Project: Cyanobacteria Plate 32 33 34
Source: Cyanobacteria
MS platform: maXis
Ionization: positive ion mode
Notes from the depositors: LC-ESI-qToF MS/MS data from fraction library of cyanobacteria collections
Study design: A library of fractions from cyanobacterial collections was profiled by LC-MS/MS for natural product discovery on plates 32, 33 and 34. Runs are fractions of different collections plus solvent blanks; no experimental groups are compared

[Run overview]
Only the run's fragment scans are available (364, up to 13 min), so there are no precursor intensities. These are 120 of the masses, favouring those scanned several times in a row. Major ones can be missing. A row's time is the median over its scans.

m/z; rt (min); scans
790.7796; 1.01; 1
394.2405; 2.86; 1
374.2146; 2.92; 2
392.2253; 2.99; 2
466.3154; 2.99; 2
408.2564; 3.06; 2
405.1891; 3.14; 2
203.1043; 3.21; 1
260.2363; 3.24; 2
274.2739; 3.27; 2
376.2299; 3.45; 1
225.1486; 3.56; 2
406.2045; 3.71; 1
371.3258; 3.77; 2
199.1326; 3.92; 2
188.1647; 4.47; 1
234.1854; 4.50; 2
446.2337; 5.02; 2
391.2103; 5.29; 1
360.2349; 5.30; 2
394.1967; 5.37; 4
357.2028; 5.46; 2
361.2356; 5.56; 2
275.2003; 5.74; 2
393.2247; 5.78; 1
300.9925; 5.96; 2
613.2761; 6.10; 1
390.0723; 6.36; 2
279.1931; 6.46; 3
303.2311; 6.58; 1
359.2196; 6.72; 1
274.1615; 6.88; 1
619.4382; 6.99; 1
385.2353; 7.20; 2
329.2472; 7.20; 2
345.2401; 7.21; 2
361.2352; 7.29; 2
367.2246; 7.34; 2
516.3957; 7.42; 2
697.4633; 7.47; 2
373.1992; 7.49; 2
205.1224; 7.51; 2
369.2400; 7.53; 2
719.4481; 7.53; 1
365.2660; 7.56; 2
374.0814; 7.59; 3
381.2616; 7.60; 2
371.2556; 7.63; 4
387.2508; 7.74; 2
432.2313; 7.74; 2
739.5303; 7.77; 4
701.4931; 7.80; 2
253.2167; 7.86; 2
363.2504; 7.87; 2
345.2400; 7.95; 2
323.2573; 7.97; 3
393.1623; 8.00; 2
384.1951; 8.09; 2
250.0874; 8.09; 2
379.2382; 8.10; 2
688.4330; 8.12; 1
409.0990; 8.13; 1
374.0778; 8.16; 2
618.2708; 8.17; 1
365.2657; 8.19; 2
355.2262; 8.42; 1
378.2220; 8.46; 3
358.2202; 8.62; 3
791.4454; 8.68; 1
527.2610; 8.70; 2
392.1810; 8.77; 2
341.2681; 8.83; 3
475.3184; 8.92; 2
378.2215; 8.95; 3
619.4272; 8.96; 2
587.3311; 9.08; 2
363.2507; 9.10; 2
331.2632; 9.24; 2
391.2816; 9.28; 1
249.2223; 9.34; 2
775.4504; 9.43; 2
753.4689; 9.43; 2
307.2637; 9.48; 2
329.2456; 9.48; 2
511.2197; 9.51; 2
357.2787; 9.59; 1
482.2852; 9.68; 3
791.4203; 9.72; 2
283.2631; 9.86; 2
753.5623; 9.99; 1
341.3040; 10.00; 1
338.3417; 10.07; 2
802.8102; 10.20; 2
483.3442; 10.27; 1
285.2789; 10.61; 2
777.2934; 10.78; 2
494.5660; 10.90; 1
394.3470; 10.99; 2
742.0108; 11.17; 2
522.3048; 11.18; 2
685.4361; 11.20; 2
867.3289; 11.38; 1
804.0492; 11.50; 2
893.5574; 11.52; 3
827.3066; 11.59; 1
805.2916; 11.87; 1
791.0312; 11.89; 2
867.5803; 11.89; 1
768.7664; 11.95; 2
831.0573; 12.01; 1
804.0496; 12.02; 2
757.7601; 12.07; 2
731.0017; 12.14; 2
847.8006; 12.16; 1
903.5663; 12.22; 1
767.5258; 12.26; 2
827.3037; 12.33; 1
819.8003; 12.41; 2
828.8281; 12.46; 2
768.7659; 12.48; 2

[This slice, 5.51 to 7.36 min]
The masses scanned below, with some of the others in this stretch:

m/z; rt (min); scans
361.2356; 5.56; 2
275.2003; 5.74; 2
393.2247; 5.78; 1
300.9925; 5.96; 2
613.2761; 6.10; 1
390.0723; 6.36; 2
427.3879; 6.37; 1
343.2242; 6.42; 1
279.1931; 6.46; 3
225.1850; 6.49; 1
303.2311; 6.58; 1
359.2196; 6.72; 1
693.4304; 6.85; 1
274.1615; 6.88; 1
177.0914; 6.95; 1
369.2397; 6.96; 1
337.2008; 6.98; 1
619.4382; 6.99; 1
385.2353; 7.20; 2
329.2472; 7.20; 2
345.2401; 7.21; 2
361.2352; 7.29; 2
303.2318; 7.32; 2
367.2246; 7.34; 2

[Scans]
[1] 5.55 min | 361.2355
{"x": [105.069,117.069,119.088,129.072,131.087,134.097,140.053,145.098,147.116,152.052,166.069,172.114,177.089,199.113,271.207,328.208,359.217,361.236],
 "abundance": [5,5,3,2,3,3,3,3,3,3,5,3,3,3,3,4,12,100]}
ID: The ion is C20H34NaO4+. A better scan would help confirm this.

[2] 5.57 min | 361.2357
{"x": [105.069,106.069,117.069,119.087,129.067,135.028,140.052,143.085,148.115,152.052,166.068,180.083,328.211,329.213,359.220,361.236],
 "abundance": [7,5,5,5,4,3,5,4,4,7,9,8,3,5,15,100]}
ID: The ion is C20H34NaO4+. A better scan would help confirm this.

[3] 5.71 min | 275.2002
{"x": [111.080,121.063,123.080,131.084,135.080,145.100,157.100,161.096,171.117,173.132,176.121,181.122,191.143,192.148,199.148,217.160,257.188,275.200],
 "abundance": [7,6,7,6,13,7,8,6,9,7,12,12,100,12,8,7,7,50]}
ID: The ion is C18H27O2+.
Structure candidates for C18H26O2 [M+H]+, most likely first:
- CC(=O)C=CC=C(C)C=CC12OC1(C)CCCC2(C)C, p=0.36
- CC(=O)CCC=C(C)C=CC1=C(C)C(=O)CCC1(C)C, p=0.17
- CC(=O)CCC=C(C)C=CC1C(C)=CC(=O)CC1(C)C, p=0.04
- CC(=O)C=CC1(C)C(C)CCC2(C)C(C)=CC(=O)CC21, p=0.04
- something else, p=0.39
Peak formulas, by exact mass:
- m/z 111.080 C7H11O+
- m/z 123.080 C8H11O+
- m/z 131.084 C10H11+
- m/z 135.080 C9H11O+
- m/z 145.100 C11H13+
- m/z 157.100 C12H13+
- m/z 161.096 C11H13O+
- m/z 171.117 C13H15+
- m/z 173.132 C13H17+
- m/z 181.122 C11H17O2+ loss of C7H10
- m/z 191.143 C13H19O+ loss of C5H8O
- m/z 199.148 C15H19+ loss of C3H8O2
- m/z 275.200 C18H27O2+ precursor

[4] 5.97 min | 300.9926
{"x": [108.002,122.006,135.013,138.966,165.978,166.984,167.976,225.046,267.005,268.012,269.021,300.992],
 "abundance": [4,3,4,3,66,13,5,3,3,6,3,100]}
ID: Likely formula C14H8N2S3 ([M+H]+, ion C14H9N2S3+).
Structure candidates for C14H8N2S3 [M+H]+, most likely first:
- 2-(1,3-benzothiazol-2-ylsulfanyl)-1,3-benzothiazole, c1ccc2sc(Sc3nc4ccccc4s3)nc2c1, p=0.35
- 1-isothiocyanato-4-(4-isothiocyanatophenyl)sulfanylbenzene, S=C=Nc1ccc(Sc2ccc(N=C=S)cc2)cc1, p=0.06
- something else, p=0.59
Peak formulas, by exact mass:
- m/z 122.006 C6H4NS+
- m/z 165.978 C7H4NS2+
- m/z 269.021 C14H9N2S2+ loss of S
- m/z 300.992 C14H9N2S3+ precursor

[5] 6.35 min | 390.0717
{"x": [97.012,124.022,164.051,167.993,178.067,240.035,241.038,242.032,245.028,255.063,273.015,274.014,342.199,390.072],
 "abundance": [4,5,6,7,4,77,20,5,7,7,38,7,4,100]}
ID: Tentative formulas, best first: C15H15F3N3O4S+ 0.70. The first would be C15H14F3N3O4S as [M+H]+. If C15H15F3N3O4S+: fragments: 255.063 C13H10F3O2+, 167.993 C4H4F2NO2S+, 97.012 C2H6FOS+.

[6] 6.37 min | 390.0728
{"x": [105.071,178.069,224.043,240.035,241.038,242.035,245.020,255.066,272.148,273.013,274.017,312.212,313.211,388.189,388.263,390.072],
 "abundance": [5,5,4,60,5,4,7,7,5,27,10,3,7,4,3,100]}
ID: Small ions: 105.071 C8H9+.

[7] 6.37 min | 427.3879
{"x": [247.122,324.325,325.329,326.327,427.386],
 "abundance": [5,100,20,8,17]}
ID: Tentatively carboxymethyl-dimethyl-[3-(octadecanoylamino)propyl]azanium, CCCCCCCCCCCCCCCCCC(=O)NCCC[N+](C)(C)CC(=O)[O-] or a related isomer (C25H50N2O3, [M+H]+).
Peak formulas, by exact mass:
- m/z 324.325 C21H42NO+
- m/z 427.386 C25H51N2O3+ precursor

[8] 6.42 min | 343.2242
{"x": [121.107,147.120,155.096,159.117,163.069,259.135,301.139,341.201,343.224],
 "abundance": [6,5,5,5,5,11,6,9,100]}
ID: Tentative composition C20H32NaO3+.

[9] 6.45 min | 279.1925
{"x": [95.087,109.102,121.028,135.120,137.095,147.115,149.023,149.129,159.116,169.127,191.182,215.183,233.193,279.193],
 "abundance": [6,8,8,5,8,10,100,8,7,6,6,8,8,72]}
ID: Small ions: 109.102 C8H13+.

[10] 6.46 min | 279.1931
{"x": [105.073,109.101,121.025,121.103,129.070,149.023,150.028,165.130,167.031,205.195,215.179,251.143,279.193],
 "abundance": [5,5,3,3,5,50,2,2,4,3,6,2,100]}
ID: Tentative composition C15H28NaO3+.

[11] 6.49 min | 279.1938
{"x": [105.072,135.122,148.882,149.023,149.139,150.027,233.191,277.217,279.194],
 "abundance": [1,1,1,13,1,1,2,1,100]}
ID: Tentative formulas, best first: C17H27O3+ 0.44. Small ions: 149.139 C5H17N4O+.

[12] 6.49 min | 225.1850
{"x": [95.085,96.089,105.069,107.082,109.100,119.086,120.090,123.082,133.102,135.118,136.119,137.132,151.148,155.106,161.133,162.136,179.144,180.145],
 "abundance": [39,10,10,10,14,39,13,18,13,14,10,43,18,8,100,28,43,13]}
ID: The ion is C14H25O2+.
Peak formulas, by exact mass:
- m/z 95.085 C7H11+
- m/z 105.069 C8H9+
- m/z 119.086 C9H11+
- m/z 135.118 C10H15+ loss of C4H10O2
- m/z 137.132 C10H17+ loss of C4H8O2
- m/z 151.148 C11H19+ loss of C3H6O2
- m/z 155.106 C9H15O2+ loss of C5H10
- m/z 161.133 C12H17+
- m/z 179.144 C12H19O+ loss of C2H6O

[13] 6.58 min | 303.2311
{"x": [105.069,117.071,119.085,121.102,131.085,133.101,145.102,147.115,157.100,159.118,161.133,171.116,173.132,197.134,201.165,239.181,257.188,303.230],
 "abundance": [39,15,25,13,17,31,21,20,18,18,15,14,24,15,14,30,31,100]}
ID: A weak lead: FA 18:5 ethyl ester, C20H30O2, [M+H]+.
Peak formulas, by exact mass:
- m/z 105.069 C8H9+
- m/z 117.071 C9H9+
- m/z 119.085 C9H11+
- m/z 121.102 C9H13+
- m/z 131.085 C10H11+
- m/z 133.101 C10H13+
- m/z 145.102 C11H13+
- m/z 157.100 C12H13+
- m/z 161.133 C12H17+
- m/z 171.116 C13H15+
- m/z 173.132 C13H17+
- m/z 201.165 C15H21+
- m/z 257.188 C18H25O+ loss of C2H6O
- m/z 303.230 C20H31O2+ precursor

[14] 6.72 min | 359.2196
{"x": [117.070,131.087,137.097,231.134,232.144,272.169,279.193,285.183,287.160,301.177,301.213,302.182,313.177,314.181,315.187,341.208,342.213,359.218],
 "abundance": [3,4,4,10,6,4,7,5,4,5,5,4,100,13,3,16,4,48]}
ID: Tentative composition C20H32NaO4+.
Peak formulas, by exact mass:
- m/z 231.134 C13H20NaO2+
- m/z 279.193 C15H28NaO3+ loss of C5H4O
- m/z 285.183 C17H26NaO2+ loss of C3H6O2
- m/z 301.177 C17H26NaO3+ loss of C3H6O
- m/z 301.213 C18H30NaO2+ loss of C2H2O2
- m/z 313.177 C18H26NaO3+ loss of C2H6O
- m/z 341.208 C20H30NaO3+ loss of H2O
- m/z 359.218 C20H32NaO4+ precursor

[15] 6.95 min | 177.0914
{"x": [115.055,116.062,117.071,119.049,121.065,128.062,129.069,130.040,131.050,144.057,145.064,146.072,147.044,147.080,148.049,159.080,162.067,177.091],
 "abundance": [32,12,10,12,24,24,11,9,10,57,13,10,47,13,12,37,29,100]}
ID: The ion is C11H13O2+.
Peak formulas, by exact mass:
- m/z 115.055 C9H7+ loss of C2H6O2
- m/z 116.062 C9H8+•
- m/z 117.071 C9H9+ loss of C2H4O2
- m/z 119.049 C8H7O+ loss of C3H6O
- m/z 121.065 C8H9O+ loss of C3H4O
- m/z 128.062 C10H8+•
- m/z 129.069 C10H9+ loss of CH4O2
- m/z 131.050 C9H7O+ loss of C2H6O
- m/z 144.057 C10H8O+•
- m/z 145.064 C10H9O+ loss of CH4O
- m/z 146.072 C10H10O+•
- m/z 147.044 C9H7O2+ loss of C2H6
- m/z 147.080 C10H11O+ loss of CH2O
- m/z 159.080 C11H11O+ loss of H2O
- m/z 162.067 C10H10O2+•
- m/z 177.091 C11H13O2+ precursor

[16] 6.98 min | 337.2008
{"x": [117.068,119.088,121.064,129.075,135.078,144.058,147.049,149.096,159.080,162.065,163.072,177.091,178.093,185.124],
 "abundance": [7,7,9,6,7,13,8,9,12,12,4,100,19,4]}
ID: Tentative composition C19H29O5+.
Peak formulas, by exact mass:
- m/z 121.064 C8H9O+
- m/z 149.096 C10H13O+
- m/z 159.080 C11H11O+
- m/z 177.091 C11H13O2+

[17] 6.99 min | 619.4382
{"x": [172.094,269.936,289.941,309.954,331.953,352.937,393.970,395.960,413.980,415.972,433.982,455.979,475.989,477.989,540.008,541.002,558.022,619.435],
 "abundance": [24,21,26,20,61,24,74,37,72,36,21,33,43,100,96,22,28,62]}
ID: The ion is C31H64NaO10+. Another ion of the same compound would help confirm this. Some main peaks are unassigned, so the spectrum may be mixed.

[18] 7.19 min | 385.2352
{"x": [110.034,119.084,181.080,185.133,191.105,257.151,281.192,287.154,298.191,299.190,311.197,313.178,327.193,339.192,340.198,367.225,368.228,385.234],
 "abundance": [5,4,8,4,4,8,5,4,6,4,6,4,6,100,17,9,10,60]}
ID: Likely formula C22H34O4 ([M+Na]+, ion C22H34NaO4+).
Peak formulas, by exact mass:
- m/z 185.133 C14H17+
- m/z 257.151 C15H22NaO2+
- m/z 311.197 C19H28NaO2+ loss of C3H6O2
- m/z 339.192 C20H28NaO3+ loss of C2H6O
- m/z 367.225 C22H32NaO3+ loss of H2O
- m/z 385.234 C22H34NaO4+ precursor

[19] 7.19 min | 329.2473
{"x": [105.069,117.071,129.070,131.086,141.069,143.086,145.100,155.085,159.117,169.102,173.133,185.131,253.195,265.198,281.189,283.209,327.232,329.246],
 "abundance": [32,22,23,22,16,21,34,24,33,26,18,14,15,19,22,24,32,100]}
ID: Tentative composition C22H33O2+.
Peak formulas, by exact mass:
- m/z 105.069 C8H9+
- m/z 117.071 C9H9+
- m/z 129.070 C10H9+
- m/z 131.086 C10H11+
- m/z 141.069 C11H9+
- m/z 143.086 C11H11+
- m/z 145.100 C11H13+
- m/z 155.085 C12H11+
- m/z 159.117 C12H15+
- m/z 169.102 C13H13+
- m/z 173.133 C13H17+
- m/z 253.195 C19H25+ loss of C3H8O2
- m/z 281.189 C20H25O+
- m/z 329.246 C22H33O2+ precursor

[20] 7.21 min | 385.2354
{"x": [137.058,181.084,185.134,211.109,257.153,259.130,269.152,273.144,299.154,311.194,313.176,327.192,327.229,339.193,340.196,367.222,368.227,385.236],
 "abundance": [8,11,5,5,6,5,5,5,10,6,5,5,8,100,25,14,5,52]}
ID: Likely formula C22H34O4 ([M+Na]+, ion C22H34NaO4+).
Peak formulas, by exact mass:
- m/z 137.058 C6H10NaO2+
- m/z 181.084 C8H14NaO3+
- m/z 211.109 C13H16NaO+
- m/z 257.153 C17H21O2+
- m/z 259.130 C14H20NaO3+
- m/z 269.152 C16H22NaO2+
- m/z 273.144 C15H22NaO3+
- m/z 313.176 C18H26NaO3+ loss of C4H8O
- m/z 327.192 C19H28NaO3+ loss of C3H6O
- m/z 327.229 C20H32NaO2+ loss of C2H2O2
- m/z 339.193 C20H28NaO3+ loss of C2H6O
- m/z 367.222 C22H32NaO3+ loss of H2O
- m/z 385.236 C22H34NaO4+ precursor

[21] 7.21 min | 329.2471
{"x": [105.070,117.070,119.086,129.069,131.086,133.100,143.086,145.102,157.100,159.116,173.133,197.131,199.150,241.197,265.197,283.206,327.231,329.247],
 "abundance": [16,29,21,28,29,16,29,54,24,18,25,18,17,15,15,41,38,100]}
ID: Tentative composition C22H33O2+.
Peak formulas, by exact mass:
- m/z 105.070 C8H9+
- m/z 117.070 C9H9+
- m/z 119.086 C9H11+
- m/z 129.069 C10H9+
- m/z 131.086 C10H11+
- m/z 133.100 C10H13+
- m/z 143.086 C11H11+
- m/z 145.102 C11H13+
- m/z 157.100 C12H13+
- m/z 159.116 C12H15+
- m/z 173.133 C13H17+
- m/z 197.131 C15H17+
- m/z 283.206 C20H27O+ loss of C2H6O
- m/z 329.247 C22H33O2+ precursor

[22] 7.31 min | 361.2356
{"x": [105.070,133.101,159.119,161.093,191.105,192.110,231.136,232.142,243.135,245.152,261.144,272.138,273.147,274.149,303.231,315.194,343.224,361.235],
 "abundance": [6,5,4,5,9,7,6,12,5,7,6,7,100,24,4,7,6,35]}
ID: Tentative composition C20H34NaO4+.
Peak formulas, by exact mass:
- m/z 105.070 C8H9+
- m/z 133.101 C10H13+
- m/z 161.093 C9H14NaO+
- m/z 191.105 C12H15O2+
- m/z 231.136 C13H20NaO2+
- m/z 243.135 C14H20NaO2+
- m/z 245.152 C14H22NaO2+
- m/z 273.147 C15H22NaO3+ loss of C5H12O
- m/z 315.194 C18H28NaO3+ loss of C2H6O
- m/z 343.224 C20H32NaO3+ loss of H2O
- m/z 361.235 C20H34NaO4+ precursor

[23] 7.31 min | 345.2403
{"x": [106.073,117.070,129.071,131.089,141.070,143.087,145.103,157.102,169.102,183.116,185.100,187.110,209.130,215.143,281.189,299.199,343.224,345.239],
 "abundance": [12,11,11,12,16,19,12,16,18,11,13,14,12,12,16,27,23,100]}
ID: Mass differences fit C2H6O to 299.199. Small ions: 141.070 C11H9+, 129.071 C10H9+, 117.070 C9H9+.

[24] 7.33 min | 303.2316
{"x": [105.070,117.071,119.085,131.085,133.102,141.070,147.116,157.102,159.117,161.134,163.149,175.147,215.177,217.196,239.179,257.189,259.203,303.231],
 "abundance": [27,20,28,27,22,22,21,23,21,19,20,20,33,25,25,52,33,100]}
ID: The ion is C20H31O2+.
Peak formulas, by exact mass:
- m/z 105.070 C8H9+
- m/z 119.085 C9H11+
- m/z 131.085 C10H11+
- m/z 133.102 C10H13+
- m/z 141.070 C11H9+
- m/z 147.116 C11H15+
- m/z 157.102 C12H13+
- m/z 159.117 C12H15+
- m/z 175.147 C13H19+
- m/z 217.196 C16H25+ loss of C4H6O2
- m/z 239.179 C18H23+
- m/z 257.189 C18H25O+ loss of C2H6O
- m/z 303.231 C20H31O2+ precursor

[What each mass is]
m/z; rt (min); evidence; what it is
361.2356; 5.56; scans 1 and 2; probably C20H34NaO4+
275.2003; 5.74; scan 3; C18H27O2+
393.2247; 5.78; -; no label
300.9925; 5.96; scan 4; probably C14H8N2S3 [M+H]+
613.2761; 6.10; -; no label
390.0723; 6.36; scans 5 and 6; no label
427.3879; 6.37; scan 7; tentatively carboxymethyl-dimethyl-[3-(octadecanoylamino)propyl]azanium or an isomer, C25H50N2O3 [M+H]+, usually a lab contaminant
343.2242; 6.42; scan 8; tentatively C20H32NaO3+
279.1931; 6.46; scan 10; tentatively C15H28NaO3+
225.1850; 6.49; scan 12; C14H25O2+
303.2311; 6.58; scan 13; tentatively FA 18:5 ethyl ester, C20H30O2 [M+H]+
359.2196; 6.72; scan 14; tentatively C20H32NaO4+
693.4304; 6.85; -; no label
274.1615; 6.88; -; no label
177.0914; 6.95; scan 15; C11H13O2+
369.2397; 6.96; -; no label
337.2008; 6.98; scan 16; tentatively C19H29O5+
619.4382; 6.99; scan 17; probably C31H64NaO10+ (the spectrum may be mixed)
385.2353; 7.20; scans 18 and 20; probably C22H34O4 [M+Na]+
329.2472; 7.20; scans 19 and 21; tentatively C22H33O2+
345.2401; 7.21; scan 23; no label
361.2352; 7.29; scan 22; tentatively C20H34NaO4+
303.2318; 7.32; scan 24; C20H31O2+
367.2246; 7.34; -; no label